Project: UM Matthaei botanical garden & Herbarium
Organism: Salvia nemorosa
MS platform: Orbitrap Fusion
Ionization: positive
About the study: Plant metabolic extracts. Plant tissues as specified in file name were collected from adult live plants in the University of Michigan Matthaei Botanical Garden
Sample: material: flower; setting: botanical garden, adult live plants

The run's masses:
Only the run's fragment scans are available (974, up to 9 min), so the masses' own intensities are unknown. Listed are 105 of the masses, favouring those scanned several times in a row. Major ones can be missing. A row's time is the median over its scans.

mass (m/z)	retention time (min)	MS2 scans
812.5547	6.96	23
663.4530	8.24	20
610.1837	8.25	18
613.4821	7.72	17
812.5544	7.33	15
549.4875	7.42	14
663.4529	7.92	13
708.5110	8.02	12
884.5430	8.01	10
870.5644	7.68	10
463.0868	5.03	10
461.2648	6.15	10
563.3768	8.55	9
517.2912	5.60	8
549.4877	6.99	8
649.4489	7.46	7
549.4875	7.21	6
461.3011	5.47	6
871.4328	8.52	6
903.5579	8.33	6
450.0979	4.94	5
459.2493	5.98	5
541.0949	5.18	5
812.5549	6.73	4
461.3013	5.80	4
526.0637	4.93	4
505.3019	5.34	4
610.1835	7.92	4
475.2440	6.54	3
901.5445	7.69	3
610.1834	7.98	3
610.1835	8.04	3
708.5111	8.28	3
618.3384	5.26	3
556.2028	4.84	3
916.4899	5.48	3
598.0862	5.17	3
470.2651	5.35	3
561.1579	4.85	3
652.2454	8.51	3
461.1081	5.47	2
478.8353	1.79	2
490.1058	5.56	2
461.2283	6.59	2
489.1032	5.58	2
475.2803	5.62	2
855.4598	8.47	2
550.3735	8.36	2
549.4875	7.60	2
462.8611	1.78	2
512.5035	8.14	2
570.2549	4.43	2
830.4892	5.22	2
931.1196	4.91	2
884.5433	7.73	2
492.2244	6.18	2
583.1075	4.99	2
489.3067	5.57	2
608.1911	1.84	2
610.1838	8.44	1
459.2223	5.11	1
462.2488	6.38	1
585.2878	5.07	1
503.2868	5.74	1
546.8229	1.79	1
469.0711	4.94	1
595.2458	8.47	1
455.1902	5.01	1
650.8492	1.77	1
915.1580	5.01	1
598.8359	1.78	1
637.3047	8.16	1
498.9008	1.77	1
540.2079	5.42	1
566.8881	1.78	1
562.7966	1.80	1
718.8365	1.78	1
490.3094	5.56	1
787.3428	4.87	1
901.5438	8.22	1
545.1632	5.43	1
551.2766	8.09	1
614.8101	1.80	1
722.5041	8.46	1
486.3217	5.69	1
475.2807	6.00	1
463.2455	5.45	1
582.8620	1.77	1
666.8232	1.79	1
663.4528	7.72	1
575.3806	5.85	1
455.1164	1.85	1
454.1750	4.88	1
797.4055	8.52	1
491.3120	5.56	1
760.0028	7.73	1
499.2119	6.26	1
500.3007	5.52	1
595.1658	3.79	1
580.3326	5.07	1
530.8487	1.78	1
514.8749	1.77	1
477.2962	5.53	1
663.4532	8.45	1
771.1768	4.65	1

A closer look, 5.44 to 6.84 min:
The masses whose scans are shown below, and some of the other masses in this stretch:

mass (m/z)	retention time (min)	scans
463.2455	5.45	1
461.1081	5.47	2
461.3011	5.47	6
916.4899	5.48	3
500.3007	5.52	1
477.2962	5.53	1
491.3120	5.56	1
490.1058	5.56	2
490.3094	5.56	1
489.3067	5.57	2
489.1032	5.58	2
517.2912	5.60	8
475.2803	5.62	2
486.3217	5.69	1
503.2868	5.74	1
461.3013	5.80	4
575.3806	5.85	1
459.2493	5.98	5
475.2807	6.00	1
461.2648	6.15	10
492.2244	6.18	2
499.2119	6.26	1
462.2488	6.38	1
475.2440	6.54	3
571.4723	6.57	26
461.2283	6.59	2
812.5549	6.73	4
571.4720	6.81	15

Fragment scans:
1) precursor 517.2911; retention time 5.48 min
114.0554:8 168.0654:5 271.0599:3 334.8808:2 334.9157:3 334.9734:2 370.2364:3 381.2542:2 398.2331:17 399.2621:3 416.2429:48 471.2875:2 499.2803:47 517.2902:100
Formula only (level 4): C28H40N2O7, [M+H]+.
Peak assignments:
114.0554: C5H8NO2+
168.0654: C8H10NO3+
271.0599: C15H11O5+
370.2364: C23H32NO3+
381.2542: C24H33N2O2+
398.2331: C24H32NO4+
416.2429: C24H34NO5+
471.2875: C27H39N2O5+
499.2803: C28H39N2O6+
517.2902: precursor

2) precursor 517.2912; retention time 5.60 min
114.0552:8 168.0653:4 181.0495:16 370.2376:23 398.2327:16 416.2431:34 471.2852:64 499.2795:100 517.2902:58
C28H41N2O7+ fits the precursor's mass; [M+H]+ of C28H40N2O7. Structure not assigned.
Peak assignments:
114.0552: C5H8NO2+
168.0653: C8H10NO3+
181.0495: C9H9O4+
370.2376: C23H32NO3+
398.2327: C24H32NO4+
416.2431: C24H34NO5+
471.2852: C27H39N2O5+
499.2795: C28H39N2O6+
517.2902: precursor

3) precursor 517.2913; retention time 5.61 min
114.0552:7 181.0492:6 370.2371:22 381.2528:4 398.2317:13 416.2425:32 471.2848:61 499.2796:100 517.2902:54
Formula only (level 4): C28H40N2O7, [M+H]+.
Peak assignments:
114.0552: C5H8NO2+
181.0492: C9H9O4+
370.2371: C23H32NO3+
381.2528: C24H33N2O2+
398.2317: C24H32NO4+
416.2425: C24H34NO5+
471.2848: C27H39N2O5+
499.2796: C28H39N2O6+
517.2902: precursor

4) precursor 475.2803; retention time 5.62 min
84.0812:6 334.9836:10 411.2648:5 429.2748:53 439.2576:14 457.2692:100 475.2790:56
Ion formula probably C26H39N2O6+. Confidence 0.53.
Peak assignments:
84.0812: C5H10N+
411.2648: C25H35N2O3+
429.2748: C25H37N2O4+
439.2576: C26H35N2O4+
457.2692: C26H37N2O5+
475.2790: precursor

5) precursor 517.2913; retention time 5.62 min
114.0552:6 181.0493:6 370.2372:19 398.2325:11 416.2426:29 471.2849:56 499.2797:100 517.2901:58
C28H41N2O7+ fits the precursor's mass; [M+H]+ of C28H40N2O7. Structure not assigned.
Peak assignments:
114.0552: C5H8NO2+
181.0493: C9H9O4+
370.2372: C23H32NO3+
398.2325: C24H32NO4+
416.2426: C24H34NO5+
471.2849: C27H39N2O5+
499.2797: C28H39N2O6+
517.2901: precursor

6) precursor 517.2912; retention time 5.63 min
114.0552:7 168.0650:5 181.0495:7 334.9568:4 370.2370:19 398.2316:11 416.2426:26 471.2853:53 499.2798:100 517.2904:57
Formula only (level 4): C28H40N2O7, [M+H]+.
Peak assignments:
114.0552: C5H8NO2+
168.0650: C8H10NO3+
181.0495: C9H9O4+
370.2370: C23H32NO3+
398.2316: C24H32NO4+
416.2426: C24H34NO5+
471.2853: C27H39N2O5+
499.2798: C28H39N2O6+
517.2904: precursor

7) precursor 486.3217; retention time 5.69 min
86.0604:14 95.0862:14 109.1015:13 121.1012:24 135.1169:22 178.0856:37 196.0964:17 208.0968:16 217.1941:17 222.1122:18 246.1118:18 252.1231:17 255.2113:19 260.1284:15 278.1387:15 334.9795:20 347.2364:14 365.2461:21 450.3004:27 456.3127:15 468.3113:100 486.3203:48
The ion is best explained as C29H44NO5+.
Peak assignments:
86.0604: C4H8NO+
95.0862: C7H11+
109.1015: C8H13+
121.1012: C9H13+
135.1169: C10H15+
178.0856: C10H12NO2+
196.0964: C10H14NO3+
208.0968: C11H14NO3+
222.1122: C12H16NO3+
246.1118: C14H16NO3+
252.1231: C13H18NO4+
255.2113: C19H27+
260.1284: C15H18NO3+
278.1387: C15H20NO4+
365.2461: C25H33O2+
450.3004: C29H40NO3+
456.3127: C28H42NO4+
468.3113: C29H42NO4+
486.3203: precursor

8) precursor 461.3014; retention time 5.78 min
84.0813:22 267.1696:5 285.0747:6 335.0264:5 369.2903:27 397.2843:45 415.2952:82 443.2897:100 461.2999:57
Level 4: C26H40N2O5 | [M+H]+.
Peak assignments:
84.0813: C5H10N+
267.1696: C14H23N2O3+
369.2903: C24H37N2O+
397.2843: C25H37N2O2+
415.2952: C25H39N2O3+
443.2897: C26H39N2O4+
461.2999: precursor

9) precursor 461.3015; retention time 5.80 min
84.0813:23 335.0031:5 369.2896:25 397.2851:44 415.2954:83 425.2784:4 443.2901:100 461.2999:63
Best formula C26H40N2O5 as [M+H]+; not identified further.
Peak assignments:
84.0813: C5H10N+
369.2896: C24H37N2O+
397.2851: C25H37N2O2+
415.2954: C25H39N2O3+
425.2784: C26H37N2O3+
443.2901: C26H39N2O4+
461.2999: precursor

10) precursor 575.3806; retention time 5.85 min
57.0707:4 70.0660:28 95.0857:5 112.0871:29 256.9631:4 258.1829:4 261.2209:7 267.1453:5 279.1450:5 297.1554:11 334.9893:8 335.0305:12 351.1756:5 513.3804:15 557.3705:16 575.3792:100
Ion formula probably C31H51N4O6+. Confidence 0.80.
Peak assignments:
57.0707: C4H9+
70.0660: C4H8N+
95.0857: C7H11+
112.0871: C5H10N3+
261.2209: C18H29O+
267.1453: C12H19N4O3+
279.1450: C13H19N4O3+
297.1554: C13H21N4O4+
513.3804: C30H49N4O3+
557.3705: C31H49N4O5+
575.3792: precursor

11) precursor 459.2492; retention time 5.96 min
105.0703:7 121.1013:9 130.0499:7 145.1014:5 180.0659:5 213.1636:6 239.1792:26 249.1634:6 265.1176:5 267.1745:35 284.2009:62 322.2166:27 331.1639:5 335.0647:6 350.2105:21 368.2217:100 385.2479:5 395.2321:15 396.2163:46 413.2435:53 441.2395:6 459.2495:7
Ion formula probably C25H35N2O6+. Confidence 0.85.
Peak assignments:
105.0703: C8H9+
121.1013: C9H13+
130.0499: C5H8NO3+
145.1014: C11H13+
180.0659: C9H10NO3+
213.1636: C16H21+
239.1792: C18H23+
249.1634: C19H21+
265.1176: C13H17N2O4+
267.1745: C19H23O+
284.2009: C19H26NO+
322.2166: C22H28NO+
331.1639: C18H23N2O4+
350.2105: C23H28NO2+
368.2217: C23H30NO3+
385.2479: C23H33N2O3+
395.2321: C24H31N2O3+
396.2163: C24H30NO4+
413.2435: C24H33N2O4+
441.2395: C25H33N2O5+
459.2495: precursor

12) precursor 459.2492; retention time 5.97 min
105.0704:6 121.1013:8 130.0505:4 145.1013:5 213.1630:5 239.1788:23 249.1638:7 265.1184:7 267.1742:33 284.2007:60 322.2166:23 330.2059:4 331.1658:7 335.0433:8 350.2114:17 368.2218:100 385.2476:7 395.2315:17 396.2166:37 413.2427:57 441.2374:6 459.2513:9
Ion formula probably C25H35N2O6+. Confidence 0.85.
Peak assignments:
105.0704: C8H9+
121.1013: C9H13+
130.0505: C5H8NO3+
145.1013: C11H13+
213.1630: C16H21+
239.1788: C18H23+
249.1638: C19H21+
265.1184: C13H17N2O4+
267.1742: C19H23O+
284.2007: C19H26NO+
322.2166: C22H28NO+
330.2059: C20H28NO3+
331.1658: C18H23N2O4+
350.2114: C23H28NO2+
368.2218: C23H30NO3+
385.2476: C23H33N2O3+
395.2315: C24H31N2O3+
396.2166: C24H30NO4+
413.2427: C24H33N2O4+
441.2374: C25H33N2O5+
459.2513: precursor

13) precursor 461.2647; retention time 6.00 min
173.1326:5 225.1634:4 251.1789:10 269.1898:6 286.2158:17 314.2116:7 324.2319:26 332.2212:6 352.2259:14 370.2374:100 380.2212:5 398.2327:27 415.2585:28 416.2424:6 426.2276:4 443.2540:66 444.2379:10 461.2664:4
Ion C25H37N2O6+, likely [M+H]+ of C25H36N2O6; structure open. Confidence 0.74. Likely class: Carboxylic acids and derivatives.
Peak assignments:
173.1326: C13H17+
225.1634: C17H21+
251.1789: C19H23+
269.1898: C19H25O+
286.2158: C19H28NO+
314.2116: C20H28NO2+
324.2319: C22H30NO+
332.2212: C20H30NO3+
352.2259: C23H30NO2+
370.2374: C23H32NO3+
380.2212: C24H30NO3+
398.2327: C24H32NO4+
415.2585: C24H35N2O4+
416.2424: C24H34NO5+
426.2276: C25H32NO5+
443.2540: C25H35N2O5+
444.2379: C25H34NO6+
461.2664: precursor
Chance of each structure for C25H36N2O6 [M+H]+:
CC1(C(=O)O)CCCC2(C)C1CCC1(C)C3=C(CCC12)CN(C(CCC(N)=O)C(=O)O)C3=O (in silico), p=0.09
CC1(C(=O)O)CCCC2(C)C1CCC1(C)C3=C(CCC12)C(=O)N(C(CCC(N)=O)C(=O)O)C3 (in silico), p=0.05
something else, p=0.86

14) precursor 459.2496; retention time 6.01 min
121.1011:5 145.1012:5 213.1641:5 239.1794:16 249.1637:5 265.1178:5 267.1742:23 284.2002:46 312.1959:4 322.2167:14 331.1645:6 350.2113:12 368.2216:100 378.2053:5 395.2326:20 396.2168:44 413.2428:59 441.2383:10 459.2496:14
Ion formula probably C25H35N2O6+. Confidence 0.85.
Peak assignments:
121.1011: C9H13+
145.1012: C11H13+
213.1641: C16H21+
239.1794: C18H23+
249.1637: C19H21+
265.1178: C13H17N2O4+
267.1742: C19H23O+
284.2002: C19H26NO+
312.1959: C20H26NO2+
322.2167: C22H28NO+
331.1645: C18H23N2O4+
350.2113: C23H28NO2+
368.2216: C23H30NO3+
378.2053: C24H28NO3+
395.2326: C24H31N2O3+
396.2168: C24H30NO4+
413.2428: C24H33N2O4+
441.2383: C25H33N2O5+
459.2496: precursor

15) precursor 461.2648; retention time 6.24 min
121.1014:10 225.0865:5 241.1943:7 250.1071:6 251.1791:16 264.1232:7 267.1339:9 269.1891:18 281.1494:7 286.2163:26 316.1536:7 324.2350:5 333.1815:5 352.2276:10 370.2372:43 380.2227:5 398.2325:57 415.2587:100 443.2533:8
Ion C25H37N2O6+, likely [M+H]+ of C25H36N2O6; structure open. Confidence 0.84. Likely class: Carboxylic acids and derivatives.
Peak assignments:
121.1014: C9H13+
225.0865: C10H13N2O4+
241.1943: C18H25+
250.1071: C13H16NO4+
251.1791: C19H23+
264.1232: C14H18NO4+
267.1339: C13H19N2O4+
269.1891: C19H25O+
281.1494: C14H21N2O4+
286.2163: C19H28NO+
316.1536: C18H22NO4+
333.1815: C18H25N2O4+
352.2276: C23H30NO2+
370.2372: C23H32NO3+
380.2227: C24H30NO3+
398.2325: C24H32NO4+
415.2587: C24H35N2O4+
443.2533: C25H35N2O5+

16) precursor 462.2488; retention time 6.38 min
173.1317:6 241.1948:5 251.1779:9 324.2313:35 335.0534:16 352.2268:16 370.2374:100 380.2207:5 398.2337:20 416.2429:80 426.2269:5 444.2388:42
Ion C25H36NO7+, likely [M+H]+ of C25H35NO7; structure open. Confidence 0.71. Likely class: Carboxylic acids and derivatives.
Peak assignments:
173.1317: C13H17+
241.1948: C18H25+
324.2313: C22H30NO+
352.2268: C23H30NO2+
370.2374: C23H32NO3+
380.2207: C24H30NO3+
398.2337: C24H32NO4+
416.2429: C24H34NO5+
426.2269: C25H32NO5+
444.2388: C25H34NO6+
Chance of each structure for C25H35NO7 [M+H]+:
CC1(C(=O)O)CCCC2(C)C1CCC1(C)C3=C(CCC12)CN(C(CCC(=O)O)C(=O)O)C3=O (in silico), p=0.18
CC1(C(=O)O)CCCC2(C)C1CCC1(C)C3=C(CCC12)C(=O)N(C(CCC(=O)O)C(=O)O)C3 (in silico), p=0.05
something else, p=0.77

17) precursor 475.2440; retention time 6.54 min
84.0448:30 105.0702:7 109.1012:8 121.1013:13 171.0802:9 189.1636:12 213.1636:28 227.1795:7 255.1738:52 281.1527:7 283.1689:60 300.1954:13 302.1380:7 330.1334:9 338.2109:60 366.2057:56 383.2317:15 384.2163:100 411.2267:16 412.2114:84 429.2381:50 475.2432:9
Ion C25H35N2O7+, likely [M+H]+ of C25H34N2O7; structure open. Confidence 0.85. Likely class: Carboxylic acids and derivatives.
Peak assignments:
84.0448: C4H6NO+
105.0702: C8H9+
109.1012: C8H13+
121.1013: C9H13+
171.0802: C12H11O+
189.1636: C14H21+
213.1636: C16H21+
227.1795: C17H23+
255.1738: C18H23O+
281.1527: C19H21O2+
283.1689: C19H23O2+
300.1954: C19H26NO2+
302.1380: C17H20NO4+
330.1334: C18H20NO5+
338.2109: C22H28NO2+
366.2057: C23H28NO3+
383.2317: C23H31N2O3+
384.2163: C23H30NO4+
411.2267: C24H31N2O4+
412.2114: C24H30NO5+
429.2381: C24H33N2O5+
475.2432: precursor

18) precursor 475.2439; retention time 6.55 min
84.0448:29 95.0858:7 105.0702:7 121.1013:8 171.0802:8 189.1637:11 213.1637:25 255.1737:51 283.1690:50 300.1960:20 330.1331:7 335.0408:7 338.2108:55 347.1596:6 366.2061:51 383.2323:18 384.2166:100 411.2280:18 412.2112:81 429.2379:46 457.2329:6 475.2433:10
Ion C25H35N2O7+, likely [M+H]+ of C25H34N2O7; structure open. Confidence 0.85. Likely class: Carboxylic acids and derivatives.
Peak assignments:
84.0448: C4H6NO+
95.0858: C7H11+
105.0702: C8H9+
121.1013: C9H13+
171.0802: C12H11O+
189.1637: C14H21+
213.1637: C16H21+
255.1737: C18H23O+
283.1690: C19H23O2+
300.1960: C19H26NO2+
330.1331: C18H20NO5+
338.2108: C22H28NO2+
347.1596: C18H23N2O5+
366.2061: C23H28NO3+
383.2323: C23H31N2O3+
384.2166: C23H30NO4+
411.2280: C24H31N2O4+
412.2112: C24H30NO5+
429.2379: C24H33N2O5+
457.2329: C25H33N2O6+
475.2433: precursor

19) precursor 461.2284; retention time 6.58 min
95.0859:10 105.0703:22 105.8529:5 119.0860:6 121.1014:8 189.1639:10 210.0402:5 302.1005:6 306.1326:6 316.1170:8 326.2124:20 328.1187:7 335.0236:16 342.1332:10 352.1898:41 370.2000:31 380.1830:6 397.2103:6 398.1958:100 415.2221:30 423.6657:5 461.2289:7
Ranked ion formulas (unconfirmed): C24H33N2O7+ 0.83. The first would be C24H32N2O7 as [M+H]+. If C24H33N2O7+: assigned ions: 415.2221 C23H31N2O5+, 398.1958 C23H28NO5+, 370.2000 C22H28NO4+, 352.1898 C22H26NO3+, 342.1332 C19H20NO5+, 328.1187 C18H18NO5+, 326.2124 C21H28NO2+, 316.1170 C17H18NO5+, 306.1326 C16H20NO5+, 210.0402 C9H8NO5+, 189.1639 C14H21+, 121.1014 C9H13+, 119.0860 C9H11+, 105.0703 C8H9+, 95.0859 C7H11+. Mass differences fit CH2O2 to 415.2221.

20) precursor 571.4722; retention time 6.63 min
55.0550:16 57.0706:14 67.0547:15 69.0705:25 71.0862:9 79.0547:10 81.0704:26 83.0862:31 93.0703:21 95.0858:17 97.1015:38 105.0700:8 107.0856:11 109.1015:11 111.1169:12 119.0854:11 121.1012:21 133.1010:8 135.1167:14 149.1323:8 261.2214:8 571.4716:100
Ion formula C37H63O4+; adduct and structure open. Confidence 0.99. Likely class: Glycerolipids.
Peak assignments:
55.0550: C4H7+
57.0706: C4H9+
67.0547: C5H7+
69.0705: C5H9+
71.0862: C5H11+
79.0547: C6H7+
81.0704: C6H9+
83.0862: C6H11+
93.0703: C7H9+
95.0858: C7H11+
97.1015: C7H13+
105.0700: C8H9+
107.0856: C8H11+
109.1015: C8H13+
111.1169: C8H15+
119.0854: C9H11+
121.1012: C9H13+
133.1010: C10H13+
135.1167: C10H15+
149.1323: C11H17+
261.2214: C18H29O+
571.4716: precursor

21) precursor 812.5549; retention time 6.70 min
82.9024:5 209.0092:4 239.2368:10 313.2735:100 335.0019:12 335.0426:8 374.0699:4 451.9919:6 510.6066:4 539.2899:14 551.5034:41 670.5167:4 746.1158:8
Lipid: SQDG 16:0_16:0 (C41H78O12S, [M+NH4]+).
Peak assignments:
209.0092: C9H5O6+
239.2368: C16H31O+
313.2735: C19H37O3+
335.0426: C12H15O9S+
539.2899: C25H47O10S+
551.5034: C35H67O4+

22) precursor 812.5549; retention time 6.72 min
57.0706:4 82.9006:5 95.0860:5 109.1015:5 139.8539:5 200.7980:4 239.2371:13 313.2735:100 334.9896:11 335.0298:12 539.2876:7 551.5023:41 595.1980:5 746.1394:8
The fragments point to sulfoquinovosyldiacylglycerol: SQDG 16:0_16:0, C41H78O12S, [M+NH4]+. Branching and the place of the chain on the backbone are not determined.
Peak assignments:
57.0706: C4H9+
95.0860: C7H11+
109.1015: C8H13+
239.2371: C16H31O+
313.2735: C19H37O3+
335.0298: C8H15O12S+
539.2876: C25H47O10S+
551.5023: C35H67O4+

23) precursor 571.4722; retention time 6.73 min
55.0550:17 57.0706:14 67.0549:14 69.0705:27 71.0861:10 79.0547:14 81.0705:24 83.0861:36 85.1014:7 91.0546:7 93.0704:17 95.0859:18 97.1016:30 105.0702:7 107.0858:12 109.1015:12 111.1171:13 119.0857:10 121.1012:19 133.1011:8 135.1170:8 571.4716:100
Ion formula C37H63O4+; adduct and structure open. Confidence 0.99. Likely class: Glycerolipids.
Peak assignments:
55.0550: C4H7+
57.0706: C4H9+
67.0549: C5H7+
69.0705: C5H9+
71.0861: C5H11+
79.0547: C6H7+
81.0705: C6H9+
83.0861: C6H11+
85.1014: C6H13+
91.0546: C7H7+
93.0704: C7H9+
95.0859: C7H11+
97.1016: C7H13+
105.0702: C8H9+
107.0858: C8H11+
109.1015: C8H13+
111.1171: C8H15+
119.0857: C9H11+
121.1012: C9H13+
133.1011: C10H13+
135.1170: C10H15+
571.4716: precursor

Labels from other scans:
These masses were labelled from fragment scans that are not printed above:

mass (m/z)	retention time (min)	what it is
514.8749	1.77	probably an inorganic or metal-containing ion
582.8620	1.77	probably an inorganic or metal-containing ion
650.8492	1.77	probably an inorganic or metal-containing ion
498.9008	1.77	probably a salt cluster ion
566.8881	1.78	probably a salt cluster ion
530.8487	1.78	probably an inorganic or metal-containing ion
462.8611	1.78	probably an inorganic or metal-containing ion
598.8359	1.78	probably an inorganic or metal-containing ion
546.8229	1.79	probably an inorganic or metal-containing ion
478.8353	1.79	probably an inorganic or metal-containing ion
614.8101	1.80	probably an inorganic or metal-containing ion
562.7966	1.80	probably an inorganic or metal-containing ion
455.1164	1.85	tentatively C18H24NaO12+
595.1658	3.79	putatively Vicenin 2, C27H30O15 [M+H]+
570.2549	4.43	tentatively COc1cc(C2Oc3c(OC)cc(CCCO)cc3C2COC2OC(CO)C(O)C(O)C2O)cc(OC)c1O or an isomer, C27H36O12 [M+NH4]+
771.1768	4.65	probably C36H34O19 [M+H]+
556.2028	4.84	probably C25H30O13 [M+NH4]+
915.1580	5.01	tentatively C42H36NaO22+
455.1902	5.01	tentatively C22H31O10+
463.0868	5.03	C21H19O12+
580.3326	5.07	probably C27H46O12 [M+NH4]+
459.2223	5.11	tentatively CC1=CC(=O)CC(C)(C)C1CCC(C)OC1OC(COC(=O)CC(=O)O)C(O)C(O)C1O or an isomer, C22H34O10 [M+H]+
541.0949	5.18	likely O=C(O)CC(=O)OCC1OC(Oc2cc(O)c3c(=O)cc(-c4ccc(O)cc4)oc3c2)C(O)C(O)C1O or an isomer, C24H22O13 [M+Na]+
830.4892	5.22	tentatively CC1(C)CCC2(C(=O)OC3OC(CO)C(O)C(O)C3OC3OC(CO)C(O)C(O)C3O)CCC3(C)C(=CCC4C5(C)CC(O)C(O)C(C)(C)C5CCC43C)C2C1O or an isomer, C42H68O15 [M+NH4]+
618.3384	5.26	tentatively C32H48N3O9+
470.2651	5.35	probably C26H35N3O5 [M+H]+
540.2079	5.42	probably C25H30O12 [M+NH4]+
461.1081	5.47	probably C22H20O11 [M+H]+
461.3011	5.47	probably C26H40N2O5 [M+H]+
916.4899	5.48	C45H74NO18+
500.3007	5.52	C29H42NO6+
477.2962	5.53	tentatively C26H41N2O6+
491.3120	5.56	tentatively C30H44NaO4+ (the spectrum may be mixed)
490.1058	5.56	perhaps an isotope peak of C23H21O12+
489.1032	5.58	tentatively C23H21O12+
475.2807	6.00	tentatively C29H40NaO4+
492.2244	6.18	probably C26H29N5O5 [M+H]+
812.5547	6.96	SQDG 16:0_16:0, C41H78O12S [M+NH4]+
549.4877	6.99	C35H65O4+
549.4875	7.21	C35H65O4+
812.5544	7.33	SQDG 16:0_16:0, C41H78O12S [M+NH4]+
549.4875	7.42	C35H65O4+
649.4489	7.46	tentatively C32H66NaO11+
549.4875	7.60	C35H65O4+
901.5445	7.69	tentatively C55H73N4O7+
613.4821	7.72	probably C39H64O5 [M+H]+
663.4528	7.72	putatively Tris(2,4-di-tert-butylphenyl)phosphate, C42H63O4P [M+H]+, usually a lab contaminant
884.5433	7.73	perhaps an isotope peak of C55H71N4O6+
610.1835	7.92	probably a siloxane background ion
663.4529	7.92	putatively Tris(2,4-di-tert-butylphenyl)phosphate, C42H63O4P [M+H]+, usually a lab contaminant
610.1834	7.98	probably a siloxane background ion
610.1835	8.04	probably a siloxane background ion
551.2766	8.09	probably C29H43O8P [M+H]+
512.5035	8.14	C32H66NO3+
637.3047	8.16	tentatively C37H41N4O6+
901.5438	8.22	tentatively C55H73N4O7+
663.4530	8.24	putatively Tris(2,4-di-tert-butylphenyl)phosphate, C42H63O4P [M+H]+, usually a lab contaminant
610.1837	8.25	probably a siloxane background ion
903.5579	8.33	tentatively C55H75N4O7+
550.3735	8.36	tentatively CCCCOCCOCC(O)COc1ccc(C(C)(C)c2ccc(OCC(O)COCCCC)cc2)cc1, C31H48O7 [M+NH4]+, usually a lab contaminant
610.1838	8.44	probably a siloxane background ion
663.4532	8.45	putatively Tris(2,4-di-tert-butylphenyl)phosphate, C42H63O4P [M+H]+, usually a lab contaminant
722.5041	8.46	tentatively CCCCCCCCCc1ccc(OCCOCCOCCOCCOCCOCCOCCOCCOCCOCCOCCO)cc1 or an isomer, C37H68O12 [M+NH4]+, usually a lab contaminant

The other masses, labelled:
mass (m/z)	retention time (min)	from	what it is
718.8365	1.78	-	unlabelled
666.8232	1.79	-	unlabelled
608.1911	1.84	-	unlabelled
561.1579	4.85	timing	probably [M+Na]+ of the molecule that gives 556.2028 (C25H30O13)
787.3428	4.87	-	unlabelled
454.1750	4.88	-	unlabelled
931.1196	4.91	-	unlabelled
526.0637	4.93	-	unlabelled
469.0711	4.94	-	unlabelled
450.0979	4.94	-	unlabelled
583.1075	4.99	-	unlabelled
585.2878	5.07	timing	probably [M+Na]+ of the molecule that gives 580.3326 (C27H46O12)
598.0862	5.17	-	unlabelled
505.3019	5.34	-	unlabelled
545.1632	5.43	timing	probably [M+Na]+ of the molecule that gives 540.2079 (C25H30O12)
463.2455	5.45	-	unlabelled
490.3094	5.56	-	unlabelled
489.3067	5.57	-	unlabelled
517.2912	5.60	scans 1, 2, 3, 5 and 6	probably C28H40N2O7 [M+H]+
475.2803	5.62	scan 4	tentatively C26H39N2O6+
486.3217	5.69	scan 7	C29H44NO5+
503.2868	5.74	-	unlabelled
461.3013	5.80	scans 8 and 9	probably C26H40N2O5 [M+H]+
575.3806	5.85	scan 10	tentatively C31H51N4O6+
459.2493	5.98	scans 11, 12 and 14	tentatively C25H35N2O6+
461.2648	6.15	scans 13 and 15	probably C25H36N2O6 [M+H]+
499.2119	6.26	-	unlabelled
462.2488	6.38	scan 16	probably C25H35NO7 [M+H]+
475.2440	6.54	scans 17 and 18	probably C25H34N2O7 [M+H]+
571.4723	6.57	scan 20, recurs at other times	C37H63O4+ (perhaps background, or a peak's tail)
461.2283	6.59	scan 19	unlabelled
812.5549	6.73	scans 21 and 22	SQDG 16:0_16:0, C41H78O12S [M+NH4]+
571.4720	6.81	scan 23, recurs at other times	C37H63O4+ (perhaps background, or a peak's tail)
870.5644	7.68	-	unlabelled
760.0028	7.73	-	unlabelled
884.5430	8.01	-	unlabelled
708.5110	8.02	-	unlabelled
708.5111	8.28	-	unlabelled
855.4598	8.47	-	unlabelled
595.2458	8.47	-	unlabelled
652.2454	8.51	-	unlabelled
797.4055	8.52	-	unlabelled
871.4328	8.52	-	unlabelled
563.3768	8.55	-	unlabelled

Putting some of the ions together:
- At 4.84 min, 2 masses probably come from one molecule, C25H30O13: 556.2028 [M+NH4]+ and 561.1579 [M+Na]+.
- At 5.07 min, 2 masses probably come from one molecule, C27H46O12: 580.3326 [M+NH4]+ and 585.2878 [M+Na]+.
- At 5.42 min, 2 masses probably come from one molecule, C25H30O12: 540.2079 [M+NH4]+ and 545.1632 [M+Na]+.